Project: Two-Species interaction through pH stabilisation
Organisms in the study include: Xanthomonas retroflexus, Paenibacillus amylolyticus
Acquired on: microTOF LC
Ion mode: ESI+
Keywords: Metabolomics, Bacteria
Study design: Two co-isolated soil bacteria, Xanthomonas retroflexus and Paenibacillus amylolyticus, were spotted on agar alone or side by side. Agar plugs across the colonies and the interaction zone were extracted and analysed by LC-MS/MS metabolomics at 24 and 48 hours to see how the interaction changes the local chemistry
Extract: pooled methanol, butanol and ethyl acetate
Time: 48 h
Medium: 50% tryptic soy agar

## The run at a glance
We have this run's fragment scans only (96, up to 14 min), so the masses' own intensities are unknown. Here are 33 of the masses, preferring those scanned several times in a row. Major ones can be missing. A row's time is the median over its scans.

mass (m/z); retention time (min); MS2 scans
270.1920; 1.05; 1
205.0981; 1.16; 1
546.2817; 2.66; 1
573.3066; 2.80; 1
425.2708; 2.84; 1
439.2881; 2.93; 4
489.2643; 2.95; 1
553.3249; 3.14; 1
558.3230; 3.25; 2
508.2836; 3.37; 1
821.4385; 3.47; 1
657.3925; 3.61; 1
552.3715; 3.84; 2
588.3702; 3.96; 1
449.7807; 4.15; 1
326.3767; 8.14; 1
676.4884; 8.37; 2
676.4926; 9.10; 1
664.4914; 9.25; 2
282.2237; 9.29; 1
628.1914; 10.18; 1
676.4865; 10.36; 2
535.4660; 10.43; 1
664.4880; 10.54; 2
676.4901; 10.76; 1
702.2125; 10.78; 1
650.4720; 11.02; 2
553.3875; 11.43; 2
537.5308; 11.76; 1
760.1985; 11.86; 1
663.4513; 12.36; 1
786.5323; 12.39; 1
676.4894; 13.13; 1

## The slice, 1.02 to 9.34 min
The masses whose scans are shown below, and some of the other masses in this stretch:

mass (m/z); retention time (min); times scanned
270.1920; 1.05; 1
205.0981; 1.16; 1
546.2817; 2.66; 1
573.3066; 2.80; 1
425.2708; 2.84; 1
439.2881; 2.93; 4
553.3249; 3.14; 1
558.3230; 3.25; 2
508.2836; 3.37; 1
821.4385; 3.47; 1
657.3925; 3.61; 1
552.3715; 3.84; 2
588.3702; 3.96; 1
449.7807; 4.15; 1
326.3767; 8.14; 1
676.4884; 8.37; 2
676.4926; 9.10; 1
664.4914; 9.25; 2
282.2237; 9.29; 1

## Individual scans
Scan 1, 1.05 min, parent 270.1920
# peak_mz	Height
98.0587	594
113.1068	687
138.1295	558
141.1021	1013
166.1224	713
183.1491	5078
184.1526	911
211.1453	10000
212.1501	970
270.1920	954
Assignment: Tentatively cyclo(L-Leu-Arg), CC(C)CC1NC(=O)C(CCCNC(=N)N)NC1=O or a related isomer (C12H23N5O2, [M+H]+). Class: Carboxylic acids and derivatives.
Annotated peaks:
- m/z 113.1068 C6H13N2+
- m/z 138.1295 C9H16N+
- m/z 141.1021 C7H13N2O+
- m/z 166.1224 C10H16NO+
- m/z 183.1491 C10H19N2O+
- m/z 211.1453 C11H19N2O2+
- m/z 270.1920 C12H24N5O2+ (precursor)
Possible structures for C12H23N5O2 [M+H]+ (probability):
- cyclo(L-Leu-Arg), CC(C)CC1NC(=O)C(CCCNC(=N)N)NC1=O: 0.19
- CCC(C)C1NC(=O)C(CCCNC(=N)N)NC1=O (in silico): 0.08
- none of these: 0.73

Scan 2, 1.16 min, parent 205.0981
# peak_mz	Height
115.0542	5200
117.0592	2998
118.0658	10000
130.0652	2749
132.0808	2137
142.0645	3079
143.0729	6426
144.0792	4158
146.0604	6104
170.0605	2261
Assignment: C11H13N2O2+; most likely C11H12N2O2 as [M+H]+. No structure assigned. Class: Indoles and derivatives.
Annotated peaks:
- m/z 115.0542 C9H7+
- m/z 118.0658 C8H8N+
- m/z 130.0652 C9H8N+
- m/z 132.0808 C9H10N+
- m/z 142.0645 C10H8N+
- m/z 146.0604 C9H8NO+
- m/z 170.0605 C11H8NO+
Possible structures for C11H12N2O2 [M+H]+ (probability):
- Tryptophan, NC(Cc1c[nH]c2ccccc12)C(=O)O: 0.16
- none of these: 0.84

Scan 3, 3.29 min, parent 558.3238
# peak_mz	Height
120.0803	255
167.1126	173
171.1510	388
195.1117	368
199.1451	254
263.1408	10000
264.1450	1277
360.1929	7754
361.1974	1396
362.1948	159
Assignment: [M+H]+ of C29H43N5O6; probably CC(C)C(N)C(=O)NC(C(=O)N1CCCC1C(=O)N1CCCC1C(=O)NC(Cc1ccccc1)C(=O)O)C(C)C or a near isomer. Class: Polypeptides.
Annotated peaks:
- m/z 263.1408 C14H19N2O3+

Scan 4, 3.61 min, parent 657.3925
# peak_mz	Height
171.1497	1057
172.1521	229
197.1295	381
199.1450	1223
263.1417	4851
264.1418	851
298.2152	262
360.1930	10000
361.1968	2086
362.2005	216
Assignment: [M+H]+ of C34H52N6O7; probably CC(C)C(N)C(=O)NC(C(=O)NC(C(=O)N1CCCC1C(=O)N1CCCC1C(=O)NC(Cc1ccccc1)C(=O)O)C(C)C)C(C)C or a near isomer. Class: Polypeptides.
Annotated peaks:
- m/z 171.1497 C9H19N2O+
- m/z 199.1450 C10H19N2O2+
- m/z 264.1418 C18H18NO+

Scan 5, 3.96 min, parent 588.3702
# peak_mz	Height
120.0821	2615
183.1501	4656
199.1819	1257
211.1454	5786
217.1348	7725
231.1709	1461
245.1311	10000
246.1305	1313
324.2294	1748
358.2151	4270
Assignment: C31H50N5O6+; most likely C31H49N5O6 as [M+H]+. No structure assigned. A better scan would help confirm this.
Annotated peaks:
- m/z 120.0821 C8H10N+
- m/z 183.1501 C10H19N2O+
- m/z 199.1819 C11H23N2O+
- m/z 211.1454 C11H19N2O2+
- m/z 217.1348 C13H17N2O+
- m/z 231.1709 C11H23N2O3+
- m/z 246.1305 C18H16N+
- m/z 358.2151 C20H28N3O3+

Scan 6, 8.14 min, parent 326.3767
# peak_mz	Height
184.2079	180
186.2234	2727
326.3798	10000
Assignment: [M]+ of C22H48N; probably Didecyl-dimethylammonium, CCCCCCCCCC[N+](C)(C)CCCCCCCCCC or a near isomer. Class: Organonitrogen compounds. A better scan would help confirm this.
Annotated peaks:
- m/z 184.2079 C12H26N+
- m/z 186.2234 C12H28N+
- m/z 326.3798 C22H48N+ (precursor)

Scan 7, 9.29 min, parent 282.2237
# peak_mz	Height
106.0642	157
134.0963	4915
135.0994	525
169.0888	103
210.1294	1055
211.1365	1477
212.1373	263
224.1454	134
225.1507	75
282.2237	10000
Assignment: Tentatively N-phenyl-4-(2,4,4-trimethylpentan-2-yl)aniline, CC(C)(C)CC(C)(C)c1ccc(Nc2ccccc2)cc1 (C20H27N, [M+H]+). Class: Benzene and substituted derivatives.
Annotated peaks:
- m/z 134.0963 C9H12N+
- m/z 210.1294 C15H16N+
- m/z 282.2237 C20H28N+ (precursor)
Possible structures for C20H27N [M+H]+ (probability):
- N-phenyl-4-(2,4,4-trimethylpentan-2-yl)aniline, CC(C)(C)CC(C)(C)c1ccc(Nc2ccccc2)cc1: 0.57
- DBDPA, CC(C)(C)c1ccc(Nc2ccc(C(C)(C)C)cc2)cc1: 0.10
- 4-(2-methylheptan-2-yl)-N-phenylaniline, CCCCCC(C)(C)c1ccc(Nc2ccccc2)cc1: 0.06
- none of these: 0.27

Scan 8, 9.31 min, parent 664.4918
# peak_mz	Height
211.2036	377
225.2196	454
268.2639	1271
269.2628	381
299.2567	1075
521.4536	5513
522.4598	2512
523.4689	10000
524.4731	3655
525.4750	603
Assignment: C35H71NO8P+; most likely C35H70NO8P as [M+H]+. No structure assigned. Class: Glycerophospholipids. A better scan would help confirm this.
Annotated peaks:
- m/z 268.2639 C17H34NO+
- m/z 299.2567 C18H35O3+

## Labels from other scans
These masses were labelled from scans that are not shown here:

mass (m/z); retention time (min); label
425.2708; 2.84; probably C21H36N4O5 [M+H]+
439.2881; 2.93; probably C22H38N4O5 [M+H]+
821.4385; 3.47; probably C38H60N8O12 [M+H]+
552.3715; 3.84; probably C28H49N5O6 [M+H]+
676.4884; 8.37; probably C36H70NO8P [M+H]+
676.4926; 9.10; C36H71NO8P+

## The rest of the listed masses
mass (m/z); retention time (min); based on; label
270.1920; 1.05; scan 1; tentatively cyclo(L-Leu-Arg) or an isomer, C12H23N5O2 [M+H]+
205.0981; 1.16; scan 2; probably C11H12N2O2 [M+H]+
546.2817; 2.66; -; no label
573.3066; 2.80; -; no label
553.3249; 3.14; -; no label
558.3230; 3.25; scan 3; likely CC(C)C(N)C(=O)NC(C(=O)N1CCCC1C(=O)N1CCCC1C(=O)NC(Cc1ccccc1)C(=O)O)C(C)C or an isomer, C29H43N5O6 [M+H]+
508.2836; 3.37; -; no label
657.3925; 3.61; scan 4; likely CC(C)C(N)C(=O)NC(C(=O)NC(C(=O)N1CCCC1C(=O)N1CCCC1C(=O)NC(Cc1ccccc1)C(=O)O)C(C)C)C(C)C or an isomer, C34H52N6O7 [M+H]+
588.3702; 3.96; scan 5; probably C31H49N5O6 [M+H]+
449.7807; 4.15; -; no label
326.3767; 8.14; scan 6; likely Didecyl-dimethylammonium or an isomer, C22H48N [M]+, usually a lab contaminant
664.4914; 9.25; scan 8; probably C35H70NO8P [M+H]+
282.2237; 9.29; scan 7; tentatively N-phenyl-4-(2,4,4-trimethylpentan-2-yl)aniline, C20H27N [M+H]+, usually a lab contaminant